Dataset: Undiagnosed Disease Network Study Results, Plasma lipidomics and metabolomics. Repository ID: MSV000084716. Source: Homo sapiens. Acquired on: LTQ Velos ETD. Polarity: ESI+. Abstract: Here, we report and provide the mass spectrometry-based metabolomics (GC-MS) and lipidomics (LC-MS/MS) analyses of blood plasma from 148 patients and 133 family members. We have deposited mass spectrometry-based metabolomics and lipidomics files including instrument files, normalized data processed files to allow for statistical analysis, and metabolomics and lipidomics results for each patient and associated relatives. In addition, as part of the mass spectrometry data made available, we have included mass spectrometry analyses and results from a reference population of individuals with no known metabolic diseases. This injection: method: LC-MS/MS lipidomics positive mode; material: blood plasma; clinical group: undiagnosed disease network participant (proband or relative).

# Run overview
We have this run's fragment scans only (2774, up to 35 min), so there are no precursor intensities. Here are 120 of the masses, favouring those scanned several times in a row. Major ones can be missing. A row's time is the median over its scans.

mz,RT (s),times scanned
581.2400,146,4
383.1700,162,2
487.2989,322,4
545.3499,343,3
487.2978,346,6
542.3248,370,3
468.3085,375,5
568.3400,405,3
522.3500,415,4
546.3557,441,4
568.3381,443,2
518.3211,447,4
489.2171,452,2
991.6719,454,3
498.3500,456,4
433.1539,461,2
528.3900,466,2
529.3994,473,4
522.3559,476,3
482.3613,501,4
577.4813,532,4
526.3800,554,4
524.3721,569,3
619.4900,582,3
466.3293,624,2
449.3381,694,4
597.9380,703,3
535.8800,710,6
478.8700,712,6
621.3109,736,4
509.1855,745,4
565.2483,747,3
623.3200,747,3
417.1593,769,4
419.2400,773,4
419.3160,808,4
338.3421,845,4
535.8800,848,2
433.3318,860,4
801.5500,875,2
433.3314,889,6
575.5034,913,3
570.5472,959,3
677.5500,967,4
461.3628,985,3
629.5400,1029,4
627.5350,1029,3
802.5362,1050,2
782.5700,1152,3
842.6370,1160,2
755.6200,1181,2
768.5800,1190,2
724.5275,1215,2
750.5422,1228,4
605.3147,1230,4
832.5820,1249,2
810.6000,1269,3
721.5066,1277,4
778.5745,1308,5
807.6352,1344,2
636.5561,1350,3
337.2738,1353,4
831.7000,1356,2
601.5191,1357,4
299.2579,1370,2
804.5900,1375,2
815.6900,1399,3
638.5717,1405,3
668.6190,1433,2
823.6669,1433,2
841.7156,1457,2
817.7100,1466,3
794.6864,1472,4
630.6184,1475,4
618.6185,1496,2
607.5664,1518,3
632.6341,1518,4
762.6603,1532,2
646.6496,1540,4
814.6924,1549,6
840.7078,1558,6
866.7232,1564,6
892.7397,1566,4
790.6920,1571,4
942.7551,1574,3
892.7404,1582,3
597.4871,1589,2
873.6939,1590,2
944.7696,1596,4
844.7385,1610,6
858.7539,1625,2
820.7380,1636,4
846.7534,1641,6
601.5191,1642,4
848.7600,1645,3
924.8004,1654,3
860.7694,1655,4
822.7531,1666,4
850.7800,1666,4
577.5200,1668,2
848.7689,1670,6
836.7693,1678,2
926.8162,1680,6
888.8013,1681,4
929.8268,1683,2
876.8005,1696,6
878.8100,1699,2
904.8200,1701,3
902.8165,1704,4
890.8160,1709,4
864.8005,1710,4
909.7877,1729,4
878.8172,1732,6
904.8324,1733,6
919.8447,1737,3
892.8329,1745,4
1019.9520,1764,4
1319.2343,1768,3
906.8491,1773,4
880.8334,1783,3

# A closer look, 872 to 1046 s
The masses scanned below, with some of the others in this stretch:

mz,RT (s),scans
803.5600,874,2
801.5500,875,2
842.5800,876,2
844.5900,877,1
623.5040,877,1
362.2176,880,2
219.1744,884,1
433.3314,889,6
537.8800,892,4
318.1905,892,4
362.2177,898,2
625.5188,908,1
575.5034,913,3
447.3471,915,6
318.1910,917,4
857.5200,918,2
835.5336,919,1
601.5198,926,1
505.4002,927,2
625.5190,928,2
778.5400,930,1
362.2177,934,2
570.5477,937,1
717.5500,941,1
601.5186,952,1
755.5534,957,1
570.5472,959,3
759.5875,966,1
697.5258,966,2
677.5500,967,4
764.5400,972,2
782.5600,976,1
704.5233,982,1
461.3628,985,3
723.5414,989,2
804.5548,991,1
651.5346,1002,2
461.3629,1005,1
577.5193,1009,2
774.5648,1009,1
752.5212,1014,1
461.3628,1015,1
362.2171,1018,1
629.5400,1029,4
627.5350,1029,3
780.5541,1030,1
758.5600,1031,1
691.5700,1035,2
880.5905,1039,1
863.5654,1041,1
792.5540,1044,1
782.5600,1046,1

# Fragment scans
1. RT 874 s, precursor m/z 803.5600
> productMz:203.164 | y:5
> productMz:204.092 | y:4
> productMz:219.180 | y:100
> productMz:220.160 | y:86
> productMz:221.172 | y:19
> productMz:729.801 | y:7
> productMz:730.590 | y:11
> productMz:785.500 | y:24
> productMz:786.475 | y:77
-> Ion formula probably C48H73N4O6+. The selected precursor is its M+2 isotope peak.

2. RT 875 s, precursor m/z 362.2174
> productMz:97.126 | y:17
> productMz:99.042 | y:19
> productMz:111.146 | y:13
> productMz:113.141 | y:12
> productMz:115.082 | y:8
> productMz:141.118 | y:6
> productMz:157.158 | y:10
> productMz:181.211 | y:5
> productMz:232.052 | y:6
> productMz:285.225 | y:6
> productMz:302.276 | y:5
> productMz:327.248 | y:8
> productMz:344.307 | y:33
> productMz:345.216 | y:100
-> Ion formula C17H32NO7+; adduct and structure open. This scan alone may not settle the call.

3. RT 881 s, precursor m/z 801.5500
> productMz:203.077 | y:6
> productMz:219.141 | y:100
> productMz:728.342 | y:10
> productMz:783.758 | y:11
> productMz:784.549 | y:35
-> Ion formula probably C48H73N4O6+. This scan alone may not settle the call. Much of the strong signal is not assigned to this ion.

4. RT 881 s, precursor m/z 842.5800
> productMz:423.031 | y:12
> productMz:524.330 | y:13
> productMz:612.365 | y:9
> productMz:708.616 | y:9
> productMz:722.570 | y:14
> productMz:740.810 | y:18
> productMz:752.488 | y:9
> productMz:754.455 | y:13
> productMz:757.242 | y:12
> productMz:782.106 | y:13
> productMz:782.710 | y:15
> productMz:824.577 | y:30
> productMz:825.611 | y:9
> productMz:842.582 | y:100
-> Ion formula probably C50H76N5O6+. Another ion of the same compound would help confirm this.

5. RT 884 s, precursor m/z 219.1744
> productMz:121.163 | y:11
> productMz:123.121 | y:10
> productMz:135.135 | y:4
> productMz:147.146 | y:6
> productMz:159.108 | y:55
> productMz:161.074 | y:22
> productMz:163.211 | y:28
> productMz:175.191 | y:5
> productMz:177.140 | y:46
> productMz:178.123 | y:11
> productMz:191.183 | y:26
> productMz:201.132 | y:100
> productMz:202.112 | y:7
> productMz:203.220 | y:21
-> Ion formula probably C15H23O+. This scan alone may not settle the call.

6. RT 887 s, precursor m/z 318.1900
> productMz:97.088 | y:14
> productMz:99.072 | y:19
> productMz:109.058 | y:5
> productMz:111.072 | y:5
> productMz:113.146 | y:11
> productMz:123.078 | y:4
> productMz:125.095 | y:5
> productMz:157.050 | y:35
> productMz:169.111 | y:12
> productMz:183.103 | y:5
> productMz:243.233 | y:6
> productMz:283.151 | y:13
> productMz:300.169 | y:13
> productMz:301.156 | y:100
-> Ion formula C15H28NO6+; adduct and structure open. This scan alone may not settle the call. Much of the strong signal is not assigned to this ion.

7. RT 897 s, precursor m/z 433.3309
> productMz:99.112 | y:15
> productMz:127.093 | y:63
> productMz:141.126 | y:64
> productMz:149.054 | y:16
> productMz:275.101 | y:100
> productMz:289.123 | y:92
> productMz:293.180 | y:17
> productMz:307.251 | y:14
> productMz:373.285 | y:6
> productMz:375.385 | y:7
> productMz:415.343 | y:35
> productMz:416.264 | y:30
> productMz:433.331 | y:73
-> Ion formula probably C27H45O4+. This scan alone may not settle the call. Much of the strong signal is not assigned to this ion.

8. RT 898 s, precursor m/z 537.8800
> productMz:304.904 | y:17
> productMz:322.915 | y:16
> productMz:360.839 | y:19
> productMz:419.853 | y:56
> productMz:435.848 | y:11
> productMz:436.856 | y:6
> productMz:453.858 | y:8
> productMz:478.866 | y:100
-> Likely inorganic or metal-containing ion.

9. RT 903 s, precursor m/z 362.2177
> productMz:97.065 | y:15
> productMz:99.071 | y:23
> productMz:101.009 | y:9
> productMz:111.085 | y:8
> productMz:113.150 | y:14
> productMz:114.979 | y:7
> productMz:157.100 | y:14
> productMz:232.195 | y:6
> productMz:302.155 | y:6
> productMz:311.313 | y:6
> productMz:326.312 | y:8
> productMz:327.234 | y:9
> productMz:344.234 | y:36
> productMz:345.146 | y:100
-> Ion formula C17H32NO7+; adduct and structure open. This scan alone may not settle the call.

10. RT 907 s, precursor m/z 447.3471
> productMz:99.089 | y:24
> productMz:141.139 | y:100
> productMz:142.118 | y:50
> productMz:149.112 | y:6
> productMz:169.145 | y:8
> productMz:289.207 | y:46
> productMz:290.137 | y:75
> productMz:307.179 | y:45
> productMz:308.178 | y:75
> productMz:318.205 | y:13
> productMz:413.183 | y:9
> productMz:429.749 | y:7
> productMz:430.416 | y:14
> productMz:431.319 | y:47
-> Ion formula probably C28H47O4+. This scan alone may not settle the call. Much of the strong signal is not assigned to this ion.

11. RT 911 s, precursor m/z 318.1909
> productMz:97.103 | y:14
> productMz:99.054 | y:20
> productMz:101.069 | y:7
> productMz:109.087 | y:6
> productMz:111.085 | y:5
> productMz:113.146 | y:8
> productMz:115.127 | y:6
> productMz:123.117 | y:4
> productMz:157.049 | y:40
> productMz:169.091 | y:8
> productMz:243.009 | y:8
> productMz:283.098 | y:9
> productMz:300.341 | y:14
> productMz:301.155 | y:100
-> Ion formula C15H28NO6+; adduct and structure open. This scan alone may not settle the call.

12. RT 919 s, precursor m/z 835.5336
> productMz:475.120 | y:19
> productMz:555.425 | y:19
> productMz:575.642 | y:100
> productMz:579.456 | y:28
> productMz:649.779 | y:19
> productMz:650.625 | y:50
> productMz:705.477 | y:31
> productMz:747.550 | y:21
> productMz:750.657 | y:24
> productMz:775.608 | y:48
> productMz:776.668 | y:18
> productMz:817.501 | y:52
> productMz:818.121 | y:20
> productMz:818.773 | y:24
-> Ion formula probably C43H80O13P+. This scan alone may not settle the call. Much of the strong signal is not assigned to this ion.

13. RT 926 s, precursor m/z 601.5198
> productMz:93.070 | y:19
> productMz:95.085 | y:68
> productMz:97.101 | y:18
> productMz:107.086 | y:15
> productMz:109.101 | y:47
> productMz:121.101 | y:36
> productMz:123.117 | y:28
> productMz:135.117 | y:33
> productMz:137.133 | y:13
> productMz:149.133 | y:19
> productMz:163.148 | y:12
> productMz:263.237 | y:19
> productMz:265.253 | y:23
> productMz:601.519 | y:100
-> Likely formula C39H70O5 ([M+H-H2O]+, ion C39H69O4+).
Peak formulas, by exact mass: 601.519 = C39H69O4+ precursor; 265.253 = C18H33O+; 263.237 = C18H31O+; 163.148 = C12H19+; 149.133 = C11H17+; 137.133 = C10H17+; 135.117 = C10H15+; 123.117 = C9H15+; 121.101 = C9H13+; 109.101 = C8H13+; 107.086 = C8H11+; 97.101 = C7H13+; 95.085 = C7H11+; 93.070 = C7H9+

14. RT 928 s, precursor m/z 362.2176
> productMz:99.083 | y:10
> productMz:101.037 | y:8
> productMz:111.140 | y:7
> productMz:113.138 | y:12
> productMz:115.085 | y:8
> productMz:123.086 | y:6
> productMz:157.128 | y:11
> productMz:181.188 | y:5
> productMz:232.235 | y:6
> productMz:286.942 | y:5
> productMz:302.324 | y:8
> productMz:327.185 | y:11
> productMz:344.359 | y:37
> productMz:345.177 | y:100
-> Ion formula C17H32NO7+; adduct and structure open. This scan alone may not settle the call.

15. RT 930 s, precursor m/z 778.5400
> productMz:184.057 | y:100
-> Ion formula probably C44H77NO8P+. This scan alone may not settle the call.

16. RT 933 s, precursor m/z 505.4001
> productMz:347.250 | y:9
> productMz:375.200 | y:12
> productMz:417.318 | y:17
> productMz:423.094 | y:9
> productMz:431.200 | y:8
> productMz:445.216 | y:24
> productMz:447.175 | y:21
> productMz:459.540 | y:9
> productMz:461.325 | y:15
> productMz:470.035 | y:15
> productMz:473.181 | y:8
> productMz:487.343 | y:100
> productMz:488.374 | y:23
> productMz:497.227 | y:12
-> Ion formula probably C30H53N2O4+. This scan alone may not settle the call.

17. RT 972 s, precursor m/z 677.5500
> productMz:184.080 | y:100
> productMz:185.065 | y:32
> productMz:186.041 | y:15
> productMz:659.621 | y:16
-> Ion formula probably C37H76N2O6P+. The selected precursor is its M+2 isotope peak.

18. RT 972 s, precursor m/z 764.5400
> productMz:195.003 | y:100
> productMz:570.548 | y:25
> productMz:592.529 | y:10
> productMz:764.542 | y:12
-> Ion formula probably C40H79NO10P+. This scan alone may not settle the call. Much of the strong signal is not assigned to this ion.

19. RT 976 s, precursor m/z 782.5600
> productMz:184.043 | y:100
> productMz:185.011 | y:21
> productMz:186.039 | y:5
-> A weak lead: PC 36:5, C44H78NO8P, [M+H]+. The selected precursor is its M+2 isotope peak.

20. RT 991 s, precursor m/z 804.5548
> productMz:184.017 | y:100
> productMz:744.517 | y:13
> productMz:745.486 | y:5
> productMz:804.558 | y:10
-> Ion formula probably C46H79NO8P+. This scan alone may not settle the call.
Peak formulas, by exact mass: 804.558 = C46H79NO8P+ precursor; 184.017 = C7H7NO3P+

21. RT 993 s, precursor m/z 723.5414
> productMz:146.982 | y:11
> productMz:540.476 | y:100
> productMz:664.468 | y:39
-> A weak lead: SM 34:2;O2, C39H77N2O6P, [M+Na]+.
Peak formulas, by exact mass: 664.468 = C36H68NNaO6P+ (loss of C3H9N); 146.982 = C2H5NaO4P+

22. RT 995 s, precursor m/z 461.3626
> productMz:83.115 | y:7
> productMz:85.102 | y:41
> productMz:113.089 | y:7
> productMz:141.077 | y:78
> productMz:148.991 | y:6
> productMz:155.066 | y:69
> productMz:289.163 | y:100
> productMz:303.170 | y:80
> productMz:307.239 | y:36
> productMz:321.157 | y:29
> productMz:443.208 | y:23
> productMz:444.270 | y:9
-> Ion formula C29H49O4+; adduct and structure open. This scan alone may not settle the call. Much of the strong signal is not assigned to this ion.

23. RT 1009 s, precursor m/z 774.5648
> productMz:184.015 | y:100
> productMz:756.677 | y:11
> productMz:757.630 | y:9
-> Ion formula probably C42H81NO9P+. This scan alone may not settle the call.

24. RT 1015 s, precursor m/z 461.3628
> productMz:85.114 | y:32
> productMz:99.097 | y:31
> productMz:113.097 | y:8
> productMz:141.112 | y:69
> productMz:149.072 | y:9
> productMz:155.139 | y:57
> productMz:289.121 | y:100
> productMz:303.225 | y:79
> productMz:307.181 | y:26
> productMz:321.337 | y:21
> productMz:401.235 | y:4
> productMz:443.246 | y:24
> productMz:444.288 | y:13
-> Ion formula probably C29H49O4+. This scan alone may not settle the call. Much of the strong signal is not assigned to this ion.

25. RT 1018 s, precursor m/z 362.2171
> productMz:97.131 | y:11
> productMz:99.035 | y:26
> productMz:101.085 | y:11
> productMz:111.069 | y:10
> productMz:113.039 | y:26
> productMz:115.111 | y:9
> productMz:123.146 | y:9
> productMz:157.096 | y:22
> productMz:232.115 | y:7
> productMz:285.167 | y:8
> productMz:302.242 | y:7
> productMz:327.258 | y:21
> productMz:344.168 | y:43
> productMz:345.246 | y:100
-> Ion formula C17H32NO7+; adduct and structure open. This scan alone may not settle the call.

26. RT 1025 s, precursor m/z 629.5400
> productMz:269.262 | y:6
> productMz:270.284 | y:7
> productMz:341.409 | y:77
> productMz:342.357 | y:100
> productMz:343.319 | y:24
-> Ion formula probably C41H71O4+. The selected precursor is its M+2 isotope peak.

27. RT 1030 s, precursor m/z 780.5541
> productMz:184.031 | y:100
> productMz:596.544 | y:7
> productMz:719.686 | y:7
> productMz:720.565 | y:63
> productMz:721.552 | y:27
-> Likely the lipid PC 36:5 (C44H78NO8P, [M+H]+).
Peak formulas, by exact mass: 721.552 = C43H78O6P+ (loss of CHNO2)

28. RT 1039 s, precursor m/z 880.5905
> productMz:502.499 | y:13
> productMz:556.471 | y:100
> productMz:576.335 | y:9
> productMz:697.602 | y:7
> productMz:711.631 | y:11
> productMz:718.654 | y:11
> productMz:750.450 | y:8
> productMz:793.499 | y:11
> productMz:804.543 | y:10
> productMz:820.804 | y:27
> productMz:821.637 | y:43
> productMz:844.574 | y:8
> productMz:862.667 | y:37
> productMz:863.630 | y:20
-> Ion formula probably C45H87NO13P+. This scan alone may not settle the call.

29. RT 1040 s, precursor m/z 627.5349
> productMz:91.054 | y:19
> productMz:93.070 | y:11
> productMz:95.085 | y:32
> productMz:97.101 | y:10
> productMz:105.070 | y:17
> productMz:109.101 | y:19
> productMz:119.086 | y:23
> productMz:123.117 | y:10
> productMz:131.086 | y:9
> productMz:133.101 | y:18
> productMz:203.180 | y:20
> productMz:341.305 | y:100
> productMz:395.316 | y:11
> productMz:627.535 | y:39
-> Ion formula probably C41H71O4+.
Peak formulas, by exact mass: 627.535 = C41H71O4+ precursor; 395.316 = C24H43O4+; 341.305 = C21H41O3+; 203.180 = C15H23+; 133.101 = C10H13+; 131.086 = C10H11+; 123.117 = C9H15+; 119.086 = C9H11+; 109.101 = C8H13+; 105.070 = C8H9+; 97.101 = C7H13+; 95.085 = C7H11+; 93.070 = C7H9+; 91.054 = C7H7+

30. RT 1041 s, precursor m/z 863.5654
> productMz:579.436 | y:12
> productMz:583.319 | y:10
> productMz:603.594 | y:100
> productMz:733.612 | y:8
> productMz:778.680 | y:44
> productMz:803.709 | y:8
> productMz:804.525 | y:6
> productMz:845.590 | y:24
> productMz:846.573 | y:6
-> Ion formula probably C45H84O13P+. This scan alone may not settle the call.

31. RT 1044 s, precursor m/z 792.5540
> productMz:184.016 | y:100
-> Likely the lipid PE 40:6 (C45H78NO8P, [M+H]+).
Peak formulas, by exact mass: 184.016 = C7H7NO3P+

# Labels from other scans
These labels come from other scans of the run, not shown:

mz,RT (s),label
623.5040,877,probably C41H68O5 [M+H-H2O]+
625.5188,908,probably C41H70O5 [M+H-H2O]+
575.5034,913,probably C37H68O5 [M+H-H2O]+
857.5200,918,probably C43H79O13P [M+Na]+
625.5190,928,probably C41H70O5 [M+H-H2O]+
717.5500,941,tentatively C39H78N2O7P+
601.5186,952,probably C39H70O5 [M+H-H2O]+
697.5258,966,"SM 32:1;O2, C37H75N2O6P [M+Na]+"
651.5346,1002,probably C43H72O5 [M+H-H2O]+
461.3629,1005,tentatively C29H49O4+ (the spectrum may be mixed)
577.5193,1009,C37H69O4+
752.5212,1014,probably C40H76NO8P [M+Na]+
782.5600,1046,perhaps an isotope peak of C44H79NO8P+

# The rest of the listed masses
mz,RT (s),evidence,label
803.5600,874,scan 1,perhaps an isotope peak of C48H73N4O6+
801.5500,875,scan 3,tentatively C48H73N4O6+ (the spectrum may be mixed)
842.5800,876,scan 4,tentatively C50H76N5O6+
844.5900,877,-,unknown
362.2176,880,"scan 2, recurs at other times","probably C17H32NO7+ (perhaps background, or a peak's tail)"
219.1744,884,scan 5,tentatively C15H23O+
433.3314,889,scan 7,tentatively C27H45O4+ (the spectrum may be mixed)
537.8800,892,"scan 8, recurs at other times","probably an inorganic or metal-containing ion (perhaps background, or a peak's tail)"
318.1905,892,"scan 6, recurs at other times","probably C15H28NO6+ (the spectrum may be mixed) (perhaps background, or a peak's tail)"
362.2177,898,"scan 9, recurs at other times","probably C17H32NO7+ (perhaps background, or a peak's tail)"
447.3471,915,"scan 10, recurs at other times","tentatively C28H47O4+ (the spectrum may be mixed) (perhaps background, or a peak's tail)"
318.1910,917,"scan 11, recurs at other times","probably C15H28NO6+ (perhaps background, or a peak's tail)"
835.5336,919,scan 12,tentatively C43H80O13P+ (the spectrum may be mixed)
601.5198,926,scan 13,probably C39H70O5 [M+H-H2O]+
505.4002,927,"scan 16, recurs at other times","tentatively C30H53N2O4+ (perhaps background, or a peak's tail)"
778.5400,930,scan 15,tentatively C44H77NO8P+
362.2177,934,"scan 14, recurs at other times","probably C17H32NO7+ (perhaps background, or a peak's tail)"
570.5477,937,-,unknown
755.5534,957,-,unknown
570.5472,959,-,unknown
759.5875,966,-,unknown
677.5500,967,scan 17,perhaps an isotope peak of C37H76N2O6P+
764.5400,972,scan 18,tentatively C40H79NO10P+ (the spectrum may be mixed)
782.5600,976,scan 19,perhaps an isotope peak of C44H79NO8P+
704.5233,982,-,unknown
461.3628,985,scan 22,probably C29H49O4+ (the spectrum may be mixed)
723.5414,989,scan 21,"tentatively SM 34:2;O2, C39H77N2O6P [M+Na]+"
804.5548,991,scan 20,tentatively C46H79NO8P+
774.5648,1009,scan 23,tentatively C42H81NO9P+
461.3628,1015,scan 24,tentatively C29H49O4+ (the spectrum may be mixed)
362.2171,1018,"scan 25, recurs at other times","probably C17H32NO7+ (perhaps background, or a peak's tail)"
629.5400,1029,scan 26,perhaps an isotope peak of C41H71O4+
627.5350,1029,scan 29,tentatively C41H71O4+
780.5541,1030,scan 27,"likely PC 36:5, C44H78NO8P [M+H]+"
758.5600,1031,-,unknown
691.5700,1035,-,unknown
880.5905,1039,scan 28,tentatively C45H87NO13P+
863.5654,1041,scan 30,tentatively C45H84O13P+
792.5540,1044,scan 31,"likely PE 40:6, C45H78NO8P [M+H]+"